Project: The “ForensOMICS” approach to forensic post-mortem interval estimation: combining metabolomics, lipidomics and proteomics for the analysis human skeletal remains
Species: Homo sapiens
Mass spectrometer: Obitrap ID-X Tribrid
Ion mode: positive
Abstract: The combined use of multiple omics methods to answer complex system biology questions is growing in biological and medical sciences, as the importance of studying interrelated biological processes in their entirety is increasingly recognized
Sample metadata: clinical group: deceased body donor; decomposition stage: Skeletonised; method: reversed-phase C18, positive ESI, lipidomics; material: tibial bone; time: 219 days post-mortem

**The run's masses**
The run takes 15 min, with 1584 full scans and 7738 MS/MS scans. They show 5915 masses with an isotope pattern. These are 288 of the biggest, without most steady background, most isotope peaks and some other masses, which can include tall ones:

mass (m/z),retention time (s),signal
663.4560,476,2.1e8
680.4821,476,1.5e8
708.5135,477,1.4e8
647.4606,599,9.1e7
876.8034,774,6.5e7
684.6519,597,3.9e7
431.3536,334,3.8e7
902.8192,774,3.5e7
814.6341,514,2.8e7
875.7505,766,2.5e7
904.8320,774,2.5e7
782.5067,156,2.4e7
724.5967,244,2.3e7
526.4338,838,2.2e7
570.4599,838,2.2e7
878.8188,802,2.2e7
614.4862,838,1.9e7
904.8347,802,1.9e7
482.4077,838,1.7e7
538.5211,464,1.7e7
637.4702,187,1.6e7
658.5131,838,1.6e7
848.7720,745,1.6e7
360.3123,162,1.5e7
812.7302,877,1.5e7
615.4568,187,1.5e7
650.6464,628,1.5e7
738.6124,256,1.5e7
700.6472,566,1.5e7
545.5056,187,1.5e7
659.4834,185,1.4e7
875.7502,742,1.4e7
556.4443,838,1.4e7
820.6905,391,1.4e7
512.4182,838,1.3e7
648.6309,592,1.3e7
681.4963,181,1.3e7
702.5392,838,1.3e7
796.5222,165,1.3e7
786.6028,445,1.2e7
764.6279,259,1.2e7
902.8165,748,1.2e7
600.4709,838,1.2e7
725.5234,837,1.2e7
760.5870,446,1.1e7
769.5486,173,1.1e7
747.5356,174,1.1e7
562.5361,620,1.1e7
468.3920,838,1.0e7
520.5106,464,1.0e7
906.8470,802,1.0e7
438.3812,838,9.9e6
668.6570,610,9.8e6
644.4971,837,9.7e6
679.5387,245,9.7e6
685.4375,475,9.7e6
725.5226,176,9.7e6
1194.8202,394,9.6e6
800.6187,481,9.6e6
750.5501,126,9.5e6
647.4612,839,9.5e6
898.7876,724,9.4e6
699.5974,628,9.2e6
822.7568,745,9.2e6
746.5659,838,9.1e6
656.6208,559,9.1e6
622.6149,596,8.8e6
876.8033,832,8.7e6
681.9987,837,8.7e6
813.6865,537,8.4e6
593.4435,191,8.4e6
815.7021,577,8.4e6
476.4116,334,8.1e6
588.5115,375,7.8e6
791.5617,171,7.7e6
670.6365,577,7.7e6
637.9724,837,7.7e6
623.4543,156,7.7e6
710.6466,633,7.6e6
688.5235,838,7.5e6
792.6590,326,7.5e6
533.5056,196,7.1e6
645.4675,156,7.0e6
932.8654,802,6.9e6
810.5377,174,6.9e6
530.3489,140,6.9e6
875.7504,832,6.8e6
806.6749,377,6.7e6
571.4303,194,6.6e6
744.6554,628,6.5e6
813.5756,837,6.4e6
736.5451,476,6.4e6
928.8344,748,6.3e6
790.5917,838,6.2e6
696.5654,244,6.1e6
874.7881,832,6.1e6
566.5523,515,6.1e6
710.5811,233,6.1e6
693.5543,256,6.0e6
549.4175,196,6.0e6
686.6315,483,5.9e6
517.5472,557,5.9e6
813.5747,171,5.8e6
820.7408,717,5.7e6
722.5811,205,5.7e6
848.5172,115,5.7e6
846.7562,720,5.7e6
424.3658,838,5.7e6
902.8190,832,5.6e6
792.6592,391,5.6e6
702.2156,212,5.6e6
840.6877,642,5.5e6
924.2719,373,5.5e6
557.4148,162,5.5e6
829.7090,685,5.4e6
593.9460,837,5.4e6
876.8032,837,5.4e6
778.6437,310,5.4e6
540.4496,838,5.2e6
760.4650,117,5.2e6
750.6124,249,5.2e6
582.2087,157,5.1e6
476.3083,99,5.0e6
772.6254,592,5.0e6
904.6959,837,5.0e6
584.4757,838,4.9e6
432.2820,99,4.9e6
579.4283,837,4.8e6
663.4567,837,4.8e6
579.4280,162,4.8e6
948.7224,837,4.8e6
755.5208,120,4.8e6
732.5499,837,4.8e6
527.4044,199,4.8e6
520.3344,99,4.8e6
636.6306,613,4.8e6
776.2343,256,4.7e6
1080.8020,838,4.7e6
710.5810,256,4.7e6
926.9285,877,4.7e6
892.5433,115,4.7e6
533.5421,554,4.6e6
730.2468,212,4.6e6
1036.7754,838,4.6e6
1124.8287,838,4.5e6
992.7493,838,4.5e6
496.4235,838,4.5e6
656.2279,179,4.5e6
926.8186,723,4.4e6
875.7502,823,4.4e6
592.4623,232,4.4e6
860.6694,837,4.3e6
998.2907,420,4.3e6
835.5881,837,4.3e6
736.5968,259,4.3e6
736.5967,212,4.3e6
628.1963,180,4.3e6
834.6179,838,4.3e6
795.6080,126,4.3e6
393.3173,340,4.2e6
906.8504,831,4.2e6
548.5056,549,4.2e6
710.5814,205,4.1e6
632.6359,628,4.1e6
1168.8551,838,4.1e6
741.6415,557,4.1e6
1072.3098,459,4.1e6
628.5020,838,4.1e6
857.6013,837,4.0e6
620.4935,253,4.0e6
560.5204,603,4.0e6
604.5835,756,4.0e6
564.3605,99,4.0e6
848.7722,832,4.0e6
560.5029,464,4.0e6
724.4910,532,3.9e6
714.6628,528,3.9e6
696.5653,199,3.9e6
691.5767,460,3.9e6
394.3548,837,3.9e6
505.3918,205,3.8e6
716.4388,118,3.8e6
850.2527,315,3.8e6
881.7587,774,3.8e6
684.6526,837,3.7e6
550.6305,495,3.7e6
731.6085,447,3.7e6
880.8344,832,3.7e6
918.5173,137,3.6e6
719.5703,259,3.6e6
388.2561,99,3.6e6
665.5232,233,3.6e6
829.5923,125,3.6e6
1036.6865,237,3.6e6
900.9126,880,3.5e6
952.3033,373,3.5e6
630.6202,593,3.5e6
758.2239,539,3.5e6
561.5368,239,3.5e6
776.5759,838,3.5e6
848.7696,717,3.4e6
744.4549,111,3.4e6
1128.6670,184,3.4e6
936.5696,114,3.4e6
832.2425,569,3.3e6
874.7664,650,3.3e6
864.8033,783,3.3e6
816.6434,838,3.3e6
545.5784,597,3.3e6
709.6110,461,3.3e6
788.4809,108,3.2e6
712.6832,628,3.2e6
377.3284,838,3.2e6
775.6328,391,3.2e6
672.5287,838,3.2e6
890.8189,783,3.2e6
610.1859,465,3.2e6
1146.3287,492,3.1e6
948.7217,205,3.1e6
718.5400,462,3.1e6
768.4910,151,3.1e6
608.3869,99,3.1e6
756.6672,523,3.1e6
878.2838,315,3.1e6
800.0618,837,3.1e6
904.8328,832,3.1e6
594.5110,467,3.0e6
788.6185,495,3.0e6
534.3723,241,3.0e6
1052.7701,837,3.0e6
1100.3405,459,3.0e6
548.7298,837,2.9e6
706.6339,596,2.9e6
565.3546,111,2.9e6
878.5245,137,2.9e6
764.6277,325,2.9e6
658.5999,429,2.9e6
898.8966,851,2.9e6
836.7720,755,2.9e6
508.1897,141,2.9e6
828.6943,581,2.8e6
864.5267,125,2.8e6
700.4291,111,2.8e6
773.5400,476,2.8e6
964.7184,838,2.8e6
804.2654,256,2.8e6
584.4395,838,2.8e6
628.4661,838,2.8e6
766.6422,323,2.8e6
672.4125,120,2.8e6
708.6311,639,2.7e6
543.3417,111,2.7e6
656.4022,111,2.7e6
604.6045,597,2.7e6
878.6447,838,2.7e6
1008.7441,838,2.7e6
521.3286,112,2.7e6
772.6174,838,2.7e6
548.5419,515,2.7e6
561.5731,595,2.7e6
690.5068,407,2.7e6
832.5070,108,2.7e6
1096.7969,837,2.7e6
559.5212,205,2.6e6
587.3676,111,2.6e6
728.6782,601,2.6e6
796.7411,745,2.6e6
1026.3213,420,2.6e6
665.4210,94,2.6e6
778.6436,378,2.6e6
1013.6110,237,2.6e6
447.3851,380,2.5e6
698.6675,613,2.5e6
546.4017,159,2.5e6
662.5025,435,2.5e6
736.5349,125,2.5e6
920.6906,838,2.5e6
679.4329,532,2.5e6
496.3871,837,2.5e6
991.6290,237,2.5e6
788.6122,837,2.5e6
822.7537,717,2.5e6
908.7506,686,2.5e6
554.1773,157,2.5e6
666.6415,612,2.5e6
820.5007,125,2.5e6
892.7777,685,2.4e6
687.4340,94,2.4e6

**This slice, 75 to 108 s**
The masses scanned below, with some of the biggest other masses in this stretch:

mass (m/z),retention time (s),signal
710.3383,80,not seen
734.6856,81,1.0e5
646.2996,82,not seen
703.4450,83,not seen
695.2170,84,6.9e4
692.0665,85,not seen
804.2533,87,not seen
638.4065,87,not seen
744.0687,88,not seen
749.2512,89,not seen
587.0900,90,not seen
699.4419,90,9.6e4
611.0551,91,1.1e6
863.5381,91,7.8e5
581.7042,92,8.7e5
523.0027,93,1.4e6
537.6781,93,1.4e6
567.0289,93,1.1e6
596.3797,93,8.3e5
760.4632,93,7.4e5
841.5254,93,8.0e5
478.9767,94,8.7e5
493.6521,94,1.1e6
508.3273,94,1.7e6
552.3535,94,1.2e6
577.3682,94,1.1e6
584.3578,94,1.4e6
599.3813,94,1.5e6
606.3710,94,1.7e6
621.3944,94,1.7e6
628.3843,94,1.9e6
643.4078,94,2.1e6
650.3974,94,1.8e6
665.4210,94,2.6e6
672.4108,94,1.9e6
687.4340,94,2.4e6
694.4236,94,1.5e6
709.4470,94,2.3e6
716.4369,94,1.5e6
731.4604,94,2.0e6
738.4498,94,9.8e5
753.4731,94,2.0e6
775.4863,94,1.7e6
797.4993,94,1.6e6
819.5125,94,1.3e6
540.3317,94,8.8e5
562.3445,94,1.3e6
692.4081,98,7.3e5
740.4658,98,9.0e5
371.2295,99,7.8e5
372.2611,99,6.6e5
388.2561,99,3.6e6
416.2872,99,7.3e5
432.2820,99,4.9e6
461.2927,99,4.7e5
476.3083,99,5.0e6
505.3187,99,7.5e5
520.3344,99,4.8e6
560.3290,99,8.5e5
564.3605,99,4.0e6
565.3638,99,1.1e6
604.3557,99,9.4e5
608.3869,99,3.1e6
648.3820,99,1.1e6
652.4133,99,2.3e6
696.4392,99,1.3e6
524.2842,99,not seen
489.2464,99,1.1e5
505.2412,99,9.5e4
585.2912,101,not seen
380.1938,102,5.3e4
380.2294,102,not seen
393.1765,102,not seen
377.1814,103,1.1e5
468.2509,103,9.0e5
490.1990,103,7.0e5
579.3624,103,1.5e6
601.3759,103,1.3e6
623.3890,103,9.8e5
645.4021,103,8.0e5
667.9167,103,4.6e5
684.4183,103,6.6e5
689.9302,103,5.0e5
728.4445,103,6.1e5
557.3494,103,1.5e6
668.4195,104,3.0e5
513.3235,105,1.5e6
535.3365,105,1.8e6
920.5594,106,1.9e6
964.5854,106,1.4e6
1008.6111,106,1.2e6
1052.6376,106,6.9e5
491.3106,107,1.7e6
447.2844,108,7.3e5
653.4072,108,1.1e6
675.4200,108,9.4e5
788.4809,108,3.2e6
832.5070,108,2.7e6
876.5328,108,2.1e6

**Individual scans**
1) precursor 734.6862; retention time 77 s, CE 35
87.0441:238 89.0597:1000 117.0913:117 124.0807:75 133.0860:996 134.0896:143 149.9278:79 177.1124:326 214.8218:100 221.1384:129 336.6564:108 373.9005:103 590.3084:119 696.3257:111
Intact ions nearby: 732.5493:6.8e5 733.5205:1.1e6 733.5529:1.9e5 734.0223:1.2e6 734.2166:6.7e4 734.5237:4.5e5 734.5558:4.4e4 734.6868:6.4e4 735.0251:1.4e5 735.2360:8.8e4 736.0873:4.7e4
By mass alone: 117.0913 C6H13O2+, 89.0597 C4H9O2+, 87.0441 C4H7O2+. Formula: undetermined. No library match. The spectrum may be mixed.

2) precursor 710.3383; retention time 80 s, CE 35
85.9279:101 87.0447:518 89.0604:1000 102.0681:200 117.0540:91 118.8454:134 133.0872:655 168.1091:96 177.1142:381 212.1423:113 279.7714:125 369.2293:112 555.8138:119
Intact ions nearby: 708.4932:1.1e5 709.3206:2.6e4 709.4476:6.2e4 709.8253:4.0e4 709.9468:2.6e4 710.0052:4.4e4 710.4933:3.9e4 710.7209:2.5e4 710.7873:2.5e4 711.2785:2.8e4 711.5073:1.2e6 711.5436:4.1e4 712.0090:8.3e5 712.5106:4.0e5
By mass alone: 89.0604 C4H9O2+, 87.0447 C4H7O2+. Formula: undetermined. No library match.

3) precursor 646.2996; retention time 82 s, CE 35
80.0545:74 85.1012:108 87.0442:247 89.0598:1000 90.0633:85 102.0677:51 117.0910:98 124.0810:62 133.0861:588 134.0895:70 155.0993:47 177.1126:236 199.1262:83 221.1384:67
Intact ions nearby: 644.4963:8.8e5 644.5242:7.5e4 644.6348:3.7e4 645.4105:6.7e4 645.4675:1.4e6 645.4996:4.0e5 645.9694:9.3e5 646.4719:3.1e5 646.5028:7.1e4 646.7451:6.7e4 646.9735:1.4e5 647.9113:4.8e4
By mass alone: 117.0910 C6H13O2+, 89.0598 C4H9O2+, 87.0442 C4H7O2+, 85.1012 C6H13+. Formula: undetermined. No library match.

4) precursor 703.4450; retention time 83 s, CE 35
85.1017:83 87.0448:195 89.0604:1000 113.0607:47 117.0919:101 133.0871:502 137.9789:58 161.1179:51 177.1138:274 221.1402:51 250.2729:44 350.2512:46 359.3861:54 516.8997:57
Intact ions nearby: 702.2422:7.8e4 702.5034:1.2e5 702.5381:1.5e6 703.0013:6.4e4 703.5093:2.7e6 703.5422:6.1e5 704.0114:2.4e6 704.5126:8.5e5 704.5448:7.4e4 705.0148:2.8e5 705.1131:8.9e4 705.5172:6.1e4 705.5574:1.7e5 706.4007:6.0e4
By mass alone: 161.1179 C8H17O3+, 85.1017 C6H13+. Formula: undetermined. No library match.

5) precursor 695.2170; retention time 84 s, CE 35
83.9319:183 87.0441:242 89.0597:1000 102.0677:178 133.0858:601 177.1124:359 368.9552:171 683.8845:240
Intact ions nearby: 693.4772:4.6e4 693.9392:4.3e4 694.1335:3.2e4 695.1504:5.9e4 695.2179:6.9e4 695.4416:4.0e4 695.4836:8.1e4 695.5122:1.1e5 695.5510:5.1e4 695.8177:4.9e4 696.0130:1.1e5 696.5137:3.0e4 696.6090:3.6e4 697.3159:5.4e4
Formula candidates: C30H40NaO17+, score 0.76. The first would be C30H40O17 as [M+Na]+. Under C30H40NaO17+: peaks explained: 177.1124 C8H17O4+, 89.0597 C4H9O2+, 87.0441 C4H7O2+. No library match. The spectrum may be mixed.

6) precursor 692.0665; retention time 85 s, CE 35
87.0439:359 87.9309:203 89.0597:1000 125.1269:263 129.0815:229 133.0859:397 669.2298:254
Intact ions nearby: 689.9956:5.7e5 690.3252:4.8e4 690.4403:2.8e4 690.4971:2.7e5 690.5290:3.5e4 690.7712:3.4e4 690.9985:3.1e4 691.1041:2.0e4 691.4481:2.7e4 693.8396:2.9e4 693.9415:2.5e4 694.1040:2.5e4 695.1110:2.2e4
By mass alone: 89.0597 C4H9O2+, 87.0439 C4H7O2+. Formula: undetermined. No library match.

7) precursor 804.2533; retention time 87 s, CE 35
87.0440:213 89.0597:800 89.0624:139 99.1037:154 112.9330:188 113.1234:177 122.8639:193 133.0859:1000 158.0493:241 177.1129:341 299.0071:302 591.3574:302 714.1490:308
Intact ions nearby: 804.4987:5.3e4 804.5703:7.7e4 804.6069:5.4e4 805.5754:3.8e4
By mass alone: 89.0597 C4H9O2+, 87.0440 C4H7O2+. Formula: undetermined. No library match.

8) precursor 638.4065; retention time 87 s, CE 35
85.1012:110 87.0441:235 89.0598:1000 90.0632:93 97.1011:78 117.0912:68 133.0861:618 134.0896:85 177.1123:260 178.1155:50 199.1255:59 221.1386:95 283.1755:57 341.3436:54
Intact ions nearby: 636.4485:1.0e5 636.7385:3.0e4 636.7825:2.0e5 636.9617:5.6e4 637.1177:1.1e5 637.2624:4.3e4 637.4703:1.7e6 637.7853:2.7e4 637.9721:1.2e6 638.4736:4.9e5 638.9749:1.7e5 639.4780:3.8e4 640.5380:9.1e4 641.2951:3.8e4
By mass alone: 117.0912 C6H13O2+, 97.1011 C7H13+, 89.0598 C4H9O2+, 87.0441 C4H7O2+, 85.1012 C6H13+. Formula candidates: C31H61NO10P+, score 0.09. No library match.

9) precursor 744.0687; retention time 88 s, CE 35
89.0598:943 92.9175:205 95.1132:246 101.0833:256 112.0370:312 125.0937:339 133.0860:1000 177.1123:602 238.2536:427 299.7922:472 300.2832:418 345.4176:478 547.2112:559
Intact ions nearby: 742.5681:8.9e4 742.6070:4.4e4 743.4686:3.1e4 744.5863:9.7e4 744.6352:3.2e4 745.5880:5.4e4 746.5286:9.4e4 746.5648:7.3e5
By mass alone: 89.0598 C4H9O2+. Formula: undetermined. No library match.

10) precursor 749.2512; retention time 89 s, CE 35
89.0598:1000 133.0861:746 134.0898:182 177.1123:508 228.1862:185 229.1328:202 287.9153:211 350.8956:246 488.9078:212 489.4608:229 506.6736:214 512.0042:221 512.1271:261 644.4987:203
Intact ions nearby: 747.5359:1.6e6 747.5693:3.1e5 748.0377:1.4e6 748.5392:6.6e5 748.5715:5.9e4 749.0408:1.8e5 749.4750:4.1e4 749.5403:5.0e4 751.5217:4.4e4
By mass alone: 89.0598 C4H9O2+. Formula: undetermined. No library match.

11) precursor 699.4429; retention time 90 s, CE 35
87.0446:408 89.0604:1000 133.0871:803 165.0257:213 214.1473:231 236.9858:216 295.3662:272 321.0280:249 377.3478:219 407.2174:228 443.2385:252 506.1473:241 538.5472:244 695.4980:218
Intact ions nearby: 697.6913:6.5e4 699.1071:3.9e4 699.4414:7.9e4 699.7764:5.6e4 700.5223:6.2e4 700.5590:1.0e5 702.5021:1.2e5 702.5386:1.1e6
By mass alone: 89.0604 C4H9O2+, 87.0446 C4H7O2+. Formula: undetermined. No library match. The spectrum may be mixed.

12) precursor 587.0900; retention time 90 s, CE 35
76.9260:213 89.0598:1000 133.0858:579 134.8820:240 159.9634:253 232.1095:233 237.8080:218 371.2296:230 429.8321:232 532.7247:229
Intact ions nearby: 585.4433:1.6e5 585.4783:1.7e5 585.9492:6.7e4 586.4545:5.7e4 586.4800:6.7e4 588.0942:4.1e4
By mass alone: 89.0598 C4H9O2+. Formula candidates: C23H23O18+, score 0.39. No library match.

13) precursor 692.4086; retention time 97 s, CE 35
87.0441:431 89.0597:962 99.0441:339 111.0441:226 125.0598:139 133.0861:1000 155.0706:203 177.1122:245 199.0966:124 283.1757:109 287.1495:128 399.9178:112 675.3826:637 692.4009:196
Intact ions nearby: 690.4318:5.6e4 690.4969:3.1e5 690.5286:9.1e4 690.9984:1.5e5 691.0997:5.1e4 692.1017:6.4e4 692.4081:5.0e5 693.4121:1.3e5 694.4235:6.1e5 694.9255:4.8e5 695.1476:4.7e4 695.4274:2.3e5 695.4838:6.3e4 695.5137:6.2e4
Ion C30H62NO16+, likely [M+NH4]+ of C30H58O16; structure open. (p = 0.94).
Peak assignments: 87.0441: C4H7O2+ | 89.0597: C4H9O2+ | 99.0441: C5H7O2+ | 111.0441: C6H7O2+ | 125.0598: C7H9O2+ | 155.0706: C8H11O3+ | 177.1122: C8H17O4+ | 199.0966: C10H15O4+ | 283.1757: C12H27O7+ | 287.1495: C14H23O6+ | 675.3826: C30H59O16+ | 692.4009: C30H62NO16+ (precursor)

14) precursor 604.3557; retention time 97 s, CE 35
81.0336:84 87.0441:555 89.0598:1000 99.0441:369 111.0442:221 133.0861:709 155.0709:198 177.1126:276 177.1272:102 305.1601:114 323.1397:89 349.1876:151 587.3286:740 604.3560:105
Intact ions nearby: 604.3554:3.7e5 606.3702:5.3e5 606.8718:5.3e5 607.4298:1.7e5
Ion C26H54NO14+, likely [M+NH4]+ of C26H50O14; structure open. (p = 0.93).
Peak assignments: 81.0336: C5H5O+ | 87.0441: C4H7O2+ | 89.0598: C4H9O2+ | 99.0441: C5H7O2+ | 111.0442: C6H7O2+ | 155.0709: C8H11O3+ | 177.1126: C8H17O4+ | 177.1272: C12H17O+ | 305.1601: C14H25O7+ | 587.3286: C26H51O14+ | 604.3560: C26H54NO14+ (precursor)

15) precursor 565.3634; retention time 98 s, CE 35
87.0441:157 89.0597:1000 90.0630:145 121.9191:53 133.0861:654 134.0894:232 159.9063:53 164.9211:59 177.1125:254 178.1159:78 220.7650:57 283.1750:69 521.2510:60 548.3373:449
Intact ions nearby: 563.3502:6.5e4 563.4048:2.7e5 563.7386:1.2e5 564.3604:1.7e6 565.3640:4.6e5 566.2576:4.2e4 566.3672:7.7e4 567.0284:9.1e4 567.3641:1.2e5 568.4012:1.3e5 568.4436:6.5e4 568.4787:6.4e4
[M+NH4]+ of C24H50O13; probably dodecaethylene glycol, OCCOCCOCCOCCOCCOCCOCCOCCOCCOCCOCCOCCO or a near isomer. The selected precursor is its M+1 isotope peak. (p = 0.78)

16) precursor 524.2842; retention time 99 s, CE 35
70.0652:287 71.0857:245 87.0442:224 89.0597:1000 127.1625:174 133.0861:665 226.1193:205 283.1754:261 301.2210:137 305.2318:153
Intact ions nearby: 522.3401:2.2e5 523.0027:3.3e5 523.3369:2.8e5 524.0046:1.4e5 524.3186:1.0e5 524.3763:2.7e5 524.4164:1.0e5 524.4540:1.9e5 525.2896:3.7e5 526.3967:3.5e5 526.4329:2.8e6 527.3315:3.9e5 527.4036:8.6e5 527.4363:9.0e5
Best ion formula, uncertain: C22H47KNO10+. This ion alone may not settle the call. (p = 0.66).
Peak assignments: 70.0652: C4H8N+ | 71.0857: C5H11+ | 87.0442: C4H7O2+ | 89.0597: C4H9O2+ | 226.1193: C12H18O4+• | 283.1754: C12H27O7+ | 305.2318: C16H33O5+

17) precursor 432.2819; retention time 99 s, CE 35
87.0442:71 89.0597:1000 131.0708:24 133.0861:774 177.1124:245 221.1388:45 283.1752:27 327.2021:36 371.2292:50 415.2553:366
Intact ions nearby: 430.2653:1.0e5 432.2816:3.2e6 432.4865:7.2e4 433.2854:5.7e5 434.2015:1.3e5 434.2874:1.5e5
Tentatively Nonaethylene glycol, OCCOCCOCCOCCOCCOCCOCCOCCOCCO (C18H38O10, [M+NH4]+). (p = 0.61). Likely class: Organooxygen compounds.
Peak assignments: 87.0442: C4H7O2+ | 89.0597: C4H9O2+ | 177.1124: C8H17O4+ | 221.1388: C10H21O5+ | 371.2292: C16H35O9+ | 415.2553: C18H39O10+
Candidates for C18H38O10 [M+NH4]+, with the chance of each: Nonaethylene glycol, OCCOCCOCCOCCOCCOCCOCCOCCOCCO (0.61) | other (0.39)

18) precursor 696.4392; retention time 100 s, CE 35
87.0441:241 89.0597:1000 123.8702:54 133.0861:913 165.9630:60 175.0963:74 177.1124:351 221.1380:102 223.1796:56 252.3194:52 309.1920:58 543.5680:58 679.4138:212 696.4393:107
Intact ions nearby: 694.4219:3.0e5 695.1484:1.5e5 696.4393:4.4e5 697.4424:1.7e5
Likely HO-PEG15-OH, OCCOCCOCCOCCOCCOCCOCCOCCOCCOCCOCCOCCOCCOCCOCCO (C30H62O16, [M+NH4]+). (p = 0.86). Likely class: Organooxygen compounds.
Peak assignments: 87.0441: C4H7O2+ | 89.0597: C4H9O2+ (*CCOCCO) | 165.9630: C2NO8+ | 175.0963: C8H15O4+ | 177.1124: C8H17O4+ (*CCOCCOCCOCCO) | 221.1380: C10H21O5+ (*CCOCCOCCOCCOCCO) | 309.1920: C14H29O7+ (*CCOCCOCCOCCOCCOCCOCCO) | 679.4138: C30H63O16+ | 696.4393: C30H66NO16+ (precursor)
Candidates for C30H62O16 [M+NH4]+, with the chance of each: HO-PEG15-OH, OCCOCCOCCOCCOCCOCCOCCOCCOCCOCCOCCOCCOCCOCCOCCO (0.86) | other (0.14)

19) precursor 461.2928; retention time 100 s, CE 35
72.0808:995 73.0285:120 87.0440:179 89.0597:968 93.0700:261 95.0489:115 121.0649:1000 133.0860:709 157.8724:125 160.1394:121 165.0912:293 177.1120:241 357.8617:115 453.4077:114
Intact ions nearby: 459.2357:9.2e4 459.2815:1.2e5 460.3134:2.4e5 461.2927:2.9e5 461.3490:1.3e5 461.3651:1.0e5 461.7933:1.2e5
By mass alone: 121.0649 C8H9O+, 95.0489 C6H7O+, 93.0700 C7H9+, 89.0597 C4H9O2+, 87.0440 C4H7O2+, 73.0285 C3H5O2+, 72.0808 C4H10N+. Formula: undetermined. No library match. The spectrum may be mixed.

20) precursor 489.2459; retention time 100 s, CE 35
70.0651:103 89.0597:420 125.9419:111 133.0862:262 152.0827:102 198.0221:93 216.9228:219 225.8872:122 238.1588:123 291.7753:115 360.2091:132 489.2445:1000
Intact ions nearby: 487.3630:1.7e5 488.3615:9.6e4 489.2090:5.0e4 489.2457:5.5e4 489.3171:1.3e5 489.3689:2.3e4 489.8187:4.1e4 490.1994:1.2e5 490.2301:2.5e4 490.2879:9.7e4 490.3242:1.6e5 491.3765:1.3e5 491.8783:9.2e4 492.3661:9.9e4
By mass alone: 89.0597 C4H9O2+, 70.0651 C4H8N+. Formula: undetermined. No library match. The spectrum may be mixed.

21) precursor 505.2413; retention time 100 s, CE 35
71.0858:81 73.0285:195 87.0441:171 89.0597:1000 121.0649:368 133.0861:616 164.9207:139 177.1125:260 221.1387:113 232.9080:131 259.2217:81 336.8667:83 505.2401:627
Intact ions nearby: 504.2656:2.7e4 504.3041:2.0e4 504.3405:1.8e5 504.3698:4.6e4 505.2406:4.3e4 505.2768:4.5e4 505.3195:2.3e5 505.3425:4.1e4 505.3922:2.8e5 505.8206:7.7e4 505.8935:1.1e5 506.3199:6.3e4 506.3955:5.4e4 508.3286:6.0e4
By mass alone: 121.0649 C8H9O+, 89.0597 C4H9O2+, 87.0441 C4H7O2+, 73.0285 C3H5O2+, 71.0858 C5H11+. Formula candidates: C25H38NaO9+, score 0.32. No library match. The spectrum may be mixed.

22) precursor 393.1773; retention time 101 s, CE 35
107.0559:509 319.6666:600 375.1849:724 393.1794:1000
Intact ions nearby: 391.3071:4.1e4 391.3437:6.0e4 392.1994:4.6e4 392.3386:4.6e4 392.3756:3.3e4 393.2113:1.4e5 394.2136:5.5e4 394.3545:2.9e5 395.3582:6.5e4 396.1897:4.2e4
Best ion formula, uncertain: C18H25N4O6+. This scan alone may not settle the call.

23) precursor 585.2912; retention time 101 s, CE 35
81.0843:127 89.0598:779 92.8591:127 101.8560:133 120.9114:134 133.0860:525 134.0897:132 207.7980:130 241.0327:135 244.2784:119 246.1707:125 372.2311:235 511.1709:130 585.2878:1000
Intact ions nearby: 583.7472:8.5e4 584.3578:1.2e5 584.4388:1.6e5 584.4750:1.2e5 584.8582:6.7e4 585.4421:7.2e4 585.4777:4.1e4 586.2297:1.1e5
Best ion formula, uncertain: C24H50KO13+. This scan alone may not settle the call.

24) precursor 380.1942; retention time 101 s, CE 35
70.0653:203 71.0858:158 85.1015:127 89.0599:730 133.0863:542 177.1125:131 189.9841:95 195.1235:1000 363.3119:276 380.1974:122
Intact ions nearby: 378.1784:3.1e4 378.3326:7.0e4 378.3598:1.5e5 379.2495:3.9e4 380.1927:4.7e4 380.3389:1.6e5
By mass alone: 89.0599 C4H9O2+, 85.1015 C6H13+, 71.0858 C5H11+, 70.0653 C4H8N+. Formula: undetermined. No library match. The spectrum may be mixed.

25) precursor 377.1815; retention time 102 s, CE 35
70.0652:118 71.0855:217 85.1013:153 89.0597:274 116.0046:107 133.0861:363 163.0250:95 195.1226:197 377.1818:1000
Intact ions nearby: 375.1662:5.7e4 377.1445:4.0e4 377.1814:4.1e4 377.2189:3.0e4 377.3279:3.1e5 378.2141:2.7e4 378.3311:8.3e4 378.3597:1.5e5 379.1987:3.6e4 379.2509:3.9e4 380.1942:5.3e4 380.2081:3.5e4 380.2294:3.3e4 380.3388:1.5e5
Best ion formula, uncertain: C16H26N4NaO5+. This scan alone may not settle the call. (p = 0.73) The spectrum may be mixed.
Peak assignments: 70.0652: C4H8N+ | 71.0855: C5H11+ | 85.1013: C6H13+ | 89.0597: C4H9O2+ | 377.1818: C16H26N4NaO5+ (precursor)

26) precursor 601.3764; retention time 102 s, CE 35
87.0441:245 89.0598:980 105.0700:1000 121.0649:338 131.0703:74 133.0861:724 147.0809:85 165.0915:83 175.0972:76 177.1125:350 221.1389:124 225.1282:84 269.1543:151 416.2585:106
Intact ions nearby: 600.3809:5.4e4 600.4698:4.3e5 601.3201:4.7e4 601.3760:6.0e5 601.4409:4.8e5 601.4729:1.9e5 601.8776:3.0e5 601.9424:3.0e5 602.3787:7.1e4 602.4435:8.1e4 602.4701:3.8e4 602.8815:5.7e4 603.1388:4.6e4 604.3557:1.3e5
Reads as multiply charged ion. This ion alone may not settle the call. (p = 0.90) The spectrum may be mixed.

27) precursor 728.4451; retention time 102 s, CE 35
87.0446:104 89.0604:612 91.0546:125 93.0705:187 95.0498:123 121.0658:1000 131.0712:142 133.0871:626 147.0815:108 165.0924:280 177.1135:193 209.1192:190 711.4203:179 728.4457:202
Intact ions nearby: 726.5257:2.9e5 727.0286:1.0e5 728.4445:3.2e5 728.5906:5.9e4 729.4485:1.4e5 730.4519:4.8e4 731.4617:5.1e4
By mass alone: 95.0498 C6H7O+, 93.0705 C7H9+, 91.0546 C7H7+, 89.0604 C4H9O2+, 87.0446 C4H7O2+. Formula: undetermined. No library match.

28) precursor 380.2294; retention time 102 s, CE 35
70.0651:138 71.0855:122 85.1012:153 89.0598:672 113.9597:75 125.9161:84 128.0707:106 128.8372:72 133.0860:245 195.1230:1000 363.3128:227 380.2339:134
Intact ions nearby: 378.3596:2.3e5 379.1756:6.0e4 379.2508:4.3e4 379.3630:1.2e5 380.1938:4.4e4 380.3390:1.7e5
By mass alone: 128.0707 C6H10NO2+, 89.0598 C4H9O2+, 85.1012 C6H13+, 71.0855 C5H11+, 70.0651 C4H8N+. Formula candidates: C17H34NO8+, score 0.44. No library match.

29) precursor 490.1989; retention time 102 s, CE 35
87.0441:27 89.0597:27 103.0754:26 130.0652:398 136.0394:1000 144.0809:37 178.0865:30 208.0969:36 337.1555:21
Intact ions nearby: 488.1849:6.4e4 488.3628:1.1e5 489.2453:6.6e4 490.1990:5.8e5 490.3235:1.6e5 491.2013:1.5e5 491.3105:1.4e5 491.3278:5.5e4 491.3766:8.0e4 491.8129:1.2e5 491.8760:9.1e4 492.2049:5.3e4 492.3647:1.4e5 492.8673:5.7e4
By mass alone: 130.0652 C9H8N+. Formula candidates: C27H28N3O6+, score 0.44. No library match.

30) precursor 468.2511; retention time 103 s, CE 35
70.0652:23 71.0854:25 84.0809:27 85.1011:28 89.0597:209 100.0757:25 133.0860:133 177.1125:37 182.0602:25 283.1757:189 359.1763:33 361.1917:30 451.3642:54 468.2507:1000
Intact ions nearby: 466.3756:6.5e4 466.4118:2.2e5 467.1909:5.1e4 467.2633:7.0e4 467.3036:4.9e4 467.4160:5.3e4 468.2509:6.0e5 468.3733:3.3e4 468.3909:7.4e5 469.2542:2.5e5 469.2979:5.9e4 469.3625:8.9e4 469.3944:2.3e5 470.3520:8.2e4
By mass alone: 100.0757 C5H10NO+, 89.0597 C4H9O2+, 85.1011 C6H13+, 84.0809 C5H10N+, 71.0854 C5H11+, 70.0652 C4H8N+. Formula: undetermined. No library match. The spectrum may be mixed.

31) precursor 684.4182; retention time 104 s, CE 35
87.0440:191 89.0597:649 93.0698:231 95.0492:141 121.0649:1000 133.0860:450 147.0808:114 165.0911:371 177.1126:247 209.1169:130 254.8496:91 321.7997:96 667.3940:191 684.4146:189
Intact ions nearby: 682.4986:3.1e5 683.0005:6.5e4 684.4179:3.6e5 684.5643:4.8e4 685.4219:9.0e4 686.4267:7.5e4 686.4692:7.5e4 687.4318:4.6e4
Tentatively OCCOCCOCCOCCOCCOCCOCCOCCOCCOCCOCCOCCOCCOc1ccccc1 (C32H58O14, [M+NH4]+). (p = 0.59). Likely class: Phenol ethers.
Peak assignments: 87.0440: C4H7O2+ | 89.0597: C4H9O2+ | 93.0698: C7H9+ | 95.0492: C6H7O+ | 121.0649: C8H9O+ | 147.0808: C10H11O+ | 165.0911: C10H13O2+ | 177.1126: C8H17O4+ | 209.1169: C12H17O3+ | 684.4146: C32H62NO14+ (precursor)
Candidates for C32H58O14 [M+NH4]+, with the chance of each: OCCOCCOCCOCCOCCOCCOCCOCCOCCOCCOCCOCCOCCOc1ccccc1 (0.59) | other (0.41)

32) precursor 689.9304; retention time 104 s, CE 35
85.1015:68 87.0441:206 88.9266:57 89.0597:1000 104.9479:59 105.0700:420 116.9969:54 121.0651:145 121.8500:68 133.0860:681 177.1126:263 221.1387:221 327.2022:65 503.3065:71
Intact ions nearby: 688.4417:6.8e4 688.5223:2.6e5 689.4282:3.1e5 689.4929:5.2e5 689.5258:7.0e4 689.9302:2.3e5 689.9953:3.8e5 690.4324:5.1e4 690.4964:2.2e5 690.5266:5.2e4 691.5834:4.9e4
By mass alone: 121.0651 C8H9O+, 105.0700 C8H9+, 89.0597 C4H9O2+, 87.0441 C4H7O2+, 85.1015 C6H13+. Formula: undetermined. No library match. The spectrum may be mixed.

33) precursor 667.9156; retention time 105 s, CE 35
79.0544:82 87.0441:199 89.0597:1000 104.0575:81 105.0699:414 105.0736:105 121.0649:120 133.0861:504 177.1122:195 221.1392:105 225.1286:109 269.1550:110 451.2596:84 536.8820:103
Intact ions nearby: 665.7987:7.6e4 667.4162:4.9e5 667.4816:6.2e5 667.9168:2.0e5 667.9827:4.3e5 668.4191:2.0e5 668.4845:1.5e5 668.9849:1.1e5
By mass alone: 121.0649 C8H9O+, 105.0699 C8H9+, 89.0597 C4H9O2+, 87.0441 C4H7O2+, 79.0544 C6H7+. Formula: undetermined. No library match. The spectrum may be mixed.

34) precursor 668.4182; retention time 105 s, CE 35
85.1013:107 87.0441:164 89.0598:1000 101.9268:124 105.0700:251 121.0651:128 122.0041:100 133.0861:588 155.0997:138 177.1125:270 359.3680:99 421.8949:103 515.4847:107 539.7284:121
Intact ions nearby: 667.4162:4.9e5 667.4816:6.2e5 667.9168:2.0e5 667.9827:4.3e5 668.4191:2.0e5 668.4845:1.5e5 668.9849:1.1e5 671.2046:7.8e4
By mass alone: 121.0651 C8H9O+, 105.0700 C8H9+, 89.0598 C4H9O2+, 87.0441 C4H7O2+, 85.1013 C6H13+. Formula: undetermined. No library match. The spectrum may be mixed.

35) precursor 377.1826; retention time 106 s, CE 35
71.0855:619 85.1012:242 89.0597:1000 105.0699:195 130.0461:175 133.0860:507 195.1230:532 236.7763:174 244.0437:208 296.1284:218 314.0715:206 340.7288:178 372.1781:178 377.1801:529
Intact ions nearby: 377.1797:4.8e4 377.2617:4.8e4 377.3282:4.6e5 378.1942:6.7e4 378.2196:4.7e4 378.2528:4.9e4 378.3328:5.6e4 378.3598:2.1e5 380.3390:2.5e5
By mass alone: 105.0699 C8H9+, 89.0597 C4H9O2+, 85.1012 C6H13+, 71.0855 C5H11+. Formula: undetermined. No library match. The spectrum may be mixed.

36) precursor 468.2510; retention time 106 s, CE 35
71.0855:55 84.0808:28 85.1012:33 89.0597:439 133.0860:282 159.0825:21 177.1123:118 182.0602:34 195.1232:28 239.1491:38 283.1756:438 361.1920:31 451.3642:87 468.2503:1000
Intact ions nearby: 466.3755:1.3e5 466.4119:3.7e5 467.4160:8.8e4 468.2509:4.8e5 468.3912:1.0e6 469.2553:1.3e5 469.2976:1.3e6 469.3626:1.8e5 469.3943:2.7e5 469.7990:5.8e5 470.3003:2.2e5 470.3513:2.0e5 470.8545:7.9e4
By mass alone: 89.0597 C4H9O2+, 85.1012 C6H13+, 84.0808 C5H10N+, 71.0855 C5H11+. Formula: undetermined. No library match. The spectrum may be mixed.

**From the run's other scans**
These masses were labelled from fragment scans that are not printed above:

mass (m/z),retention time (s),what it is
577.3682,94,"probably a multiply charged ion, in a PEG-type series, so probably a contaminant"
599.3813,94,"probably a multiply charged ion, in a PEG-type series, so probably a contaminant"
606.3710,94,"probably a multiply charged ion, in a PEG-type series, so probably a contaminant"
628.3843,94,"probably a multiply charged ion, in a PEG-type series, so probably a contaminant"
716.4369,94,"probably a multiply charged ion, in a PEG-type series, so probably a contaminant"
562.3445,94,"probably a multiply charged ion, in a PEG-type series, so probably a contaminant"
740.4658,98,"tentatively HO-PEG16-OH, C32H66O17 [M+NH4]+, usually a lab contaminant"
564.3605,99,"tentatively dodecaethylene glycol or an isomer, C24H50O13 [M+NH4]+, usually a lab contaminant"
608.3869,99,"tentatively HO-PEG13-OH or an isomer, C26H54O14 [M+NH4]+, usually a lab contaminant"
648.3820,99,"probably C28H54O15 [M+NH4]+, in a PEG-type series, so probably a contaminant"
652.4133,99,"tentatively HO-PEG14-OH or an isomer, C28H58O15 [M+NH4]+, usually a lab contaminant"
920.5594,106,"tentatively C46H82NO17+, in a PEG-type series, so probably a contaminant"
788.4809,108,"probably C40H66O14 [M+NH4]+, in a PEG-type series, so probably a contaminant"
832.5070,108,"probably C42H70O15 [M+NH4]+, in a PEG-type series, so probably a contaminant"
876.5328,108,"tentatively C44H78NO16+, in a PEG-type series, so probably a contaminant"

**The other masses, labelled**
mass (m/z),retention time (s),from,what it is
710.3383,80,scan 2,no label
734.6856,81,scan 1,no label
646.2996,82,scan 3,no label
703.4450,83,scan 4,no label
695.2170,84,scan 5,no label
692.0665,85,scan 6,no label
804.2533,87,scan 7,no label
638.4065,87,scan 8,no label
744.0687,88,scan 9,no label
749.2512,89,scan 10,no label
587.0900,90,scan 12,no label
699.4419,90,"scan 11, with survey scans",probably an isotope peak of 699.1075
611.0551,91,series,"likely an ethoxylated polymer, one of a series 44.026 Da apart in neutral mass"
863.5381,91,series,"likely an ethoxylated polymer, one of a series 44.026 Da apart in neutral mass"
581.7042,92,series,"likely an ethoxylated polymer, one of a series 44.026 Da apart in neutral mass"
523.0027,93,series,"likely an ethoxylated polymer, one of a series 44.026 Da apart in neutral mass"
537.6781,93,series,"likely an ethoxylated polymer, one of a series 44.026 Da apart in neutral mass"
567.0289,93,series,"likely an ethoxylated polymer, one of a series 44.026 Da apart in neutral mass"
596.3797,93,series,"likely an ethoxylated polymer, one of a series 44.026 Da apart in neutral mass"
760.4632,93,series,"likely an ethoxylated polymer, one of a series 44.026 Da apart in neutral mass"
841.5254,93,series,"likely an ethoxylated polymer, one of a series 44.026 Da apart in neutral mass"
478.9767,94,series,"likely an ethoxylated polymer, one of a series 44.026 Da apart in neutral mass"
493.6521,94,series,"likely an ethoxylated polymer, one of a series 44.026 Da apart in neutral mass"
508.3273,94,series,"likely an ethoxylated polymer, one of a series 44.026 Da apart in neutral mass"
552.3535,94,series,"likely an ethoxylated polymer, one of a series 44.026 Da apart in neutral mass"
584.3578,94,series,"likely an ethoxylated polymer, one of a series 44.026 Da apart in neutral mass"
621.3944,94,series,"likely an ethoxylated polymer, one of a series 44.026 Da apart in neutral mass"
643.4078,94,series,"likely an ethoxylated polymer, one of a series 44.026 Da apart in neutral mass"
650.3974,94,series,"likely an ethoxylated polymer, one of a series 44.026 Da apart in neutral mass"
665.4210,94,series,"likely an ethoxylated polymer, one of a series 44.026 Da apart in neutral mass"
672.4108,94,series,"likely an ethoxylated polymer, one of a series 44.026 Da apart in neutral mass"
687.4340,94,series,"likely an ethoxylated polymer, one of a series 44.026 Da apart in neutral mass"
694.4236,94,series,"likely an ethoxylated polymer, one of a series 44.026 Da apart in neutral mass"
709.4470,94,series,"likely an ethoxylated polymer, one of a series 44.026 Da apart in neutral mass"
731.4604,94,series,"likely an ethoxylated polymer, one of a series 44.026 Da apart in neutral mass"
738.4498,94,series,"likely an ethoxylated polymer, one of a series 44.026 Da apart in neutral mass"
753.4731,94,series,"likely an ethoxylated polymer, one of a series 44.026 Da apart in neutral mass"
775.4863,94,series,"likely an ethoxylated polymer, one of a series 44.026 Da apart in neutral mass"
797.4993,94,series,"likely an ethoxylated polymer, one of a series 44.026 Da apart in neutral mass"
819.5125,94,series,"likely an ethoxylated polymer, one of a series 44.026 Da apart in neutral mass"
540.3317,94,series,"likely an ethoxylated polymer, one of a series 44.026 Da apart in neutral mass"
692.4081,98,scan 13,"probably C30H58O16 [M+NH4]+, in a PEG-type series, so probably a contaminant"
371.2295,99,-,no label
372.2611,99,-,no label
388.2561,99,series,"likely an ethoxylated polymer, one of a series 44.026 Da apart in neutral mass"
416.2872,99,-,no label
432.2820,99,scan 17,"tentatively Nonaethylene glycol, C18H38O10 [M+NH4]+, usually a lab contaminant"
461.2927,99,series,"likely an ethoxylated polymer, one of a series 44.026 Da apart in neutral mass"
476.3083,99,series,"likely an ethoxylated polymer, one of a series 44.026 Da apart in neutral mass"
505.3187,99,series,"likely an ethoxylated polymer, one of a series 44.026 Da apart in neutral mass"
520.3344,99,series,"likely an ethoxylated polymer, one of a series 44.026 Da apart in neutral mass"
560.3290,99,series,"likely an ethoxylated polymer, one of a series 44.026 Da apart in neutral mass"
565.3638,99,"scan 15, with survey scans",probably an isotope peak of 564.3605
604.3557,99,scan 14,"probably C26H50O14 [M+NH4]+, in a PEG-type series, so probably a contaminant"
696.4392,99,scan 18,"likely HO-PEG15-OH, C30H62O16 [M+NH4]+, usually a lab contaminant"
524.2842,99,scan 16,"tentatively C22H47KNO10+ (not in the survey scan, so doubtful)"
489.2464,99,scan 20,no label
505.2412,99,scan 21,no label
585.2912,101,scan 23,"tentatively C24H50KO13+ (not in the survey scan, so doubtful)"
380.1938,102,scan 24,no label
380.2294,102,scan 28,no label
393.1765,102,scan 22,"tentatively C18H25N4O6+ (not in the survey scan, so doubtful)"
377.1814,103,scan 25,tentatively C16H26N4NaO5+ (the spectrum may be mixed)
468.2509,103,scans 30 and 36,no label
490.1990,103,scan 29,no label
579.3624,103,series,"likely an ethoxylated polymer, one of a series 44.026 Da apart in neutral mass"
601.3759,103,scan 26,"probably a multiply charged ion, in a PEG-type series, so probably a contaminant"
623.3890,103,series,"likely an ethoxylated polymer, one of a series 44.026 Da apart in neutral mass"
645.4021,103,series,"likely an ethoxylated polymer, one of a series 44.026 Da apart in neutral mass"
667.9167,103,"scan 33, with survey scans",probably an isotope peak of 667.4155
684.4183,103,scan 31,"tentatively OCCOCCOCCOCCOCCOCCOCCOCCOCCOCCOCCOCCOCCOc1ccccc1, C32H58O14 [M+NH4]+, usually a lab contaminant"
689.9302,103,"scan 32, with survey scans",probably an isotope peak of 689.4287
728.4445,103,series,"likely an ethoxylated polymer, one of a series 44.026 Da apart in neutral mass"
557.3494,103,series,"likely an ethoxylated polymer, one of a series 44.026 Da apart in neutral mass"
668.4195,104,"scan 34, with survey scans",probably an isotope peak of 667.4155
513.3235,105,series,"likely an ethoxylated polymer, one of a series 44.026 Da apart in neutral mass"
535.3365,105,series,"likely an ethoxylated polymer, one of a series 44.026 Da apart in neutral mass"
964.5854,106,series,"likely an ethoxylated polymer, one of a series 44.026 Da apart in neutral mass"
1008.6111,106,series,"likely an ethoxylated polymer, one of a series 44.026 Da apart in neutral mass"
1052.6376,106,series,"likely an ethoxylated polymer, one of a series 44.026 Da apart in neutral mass"
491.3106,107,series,"likely an ethoxylated polymer, one of a series 44.026 Da apart in neutral mass"
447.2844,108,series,"likely an ethoxylated polymer, one of a series 44.026 Da apart in neutral mass"
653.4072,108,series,"likely an ethoxylated polymer, one of a series 44.026 Da apart in neutral mass"
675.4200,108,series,"likely an ethoxylated polymer, one of a series 44.026 Da apart in neutral mass"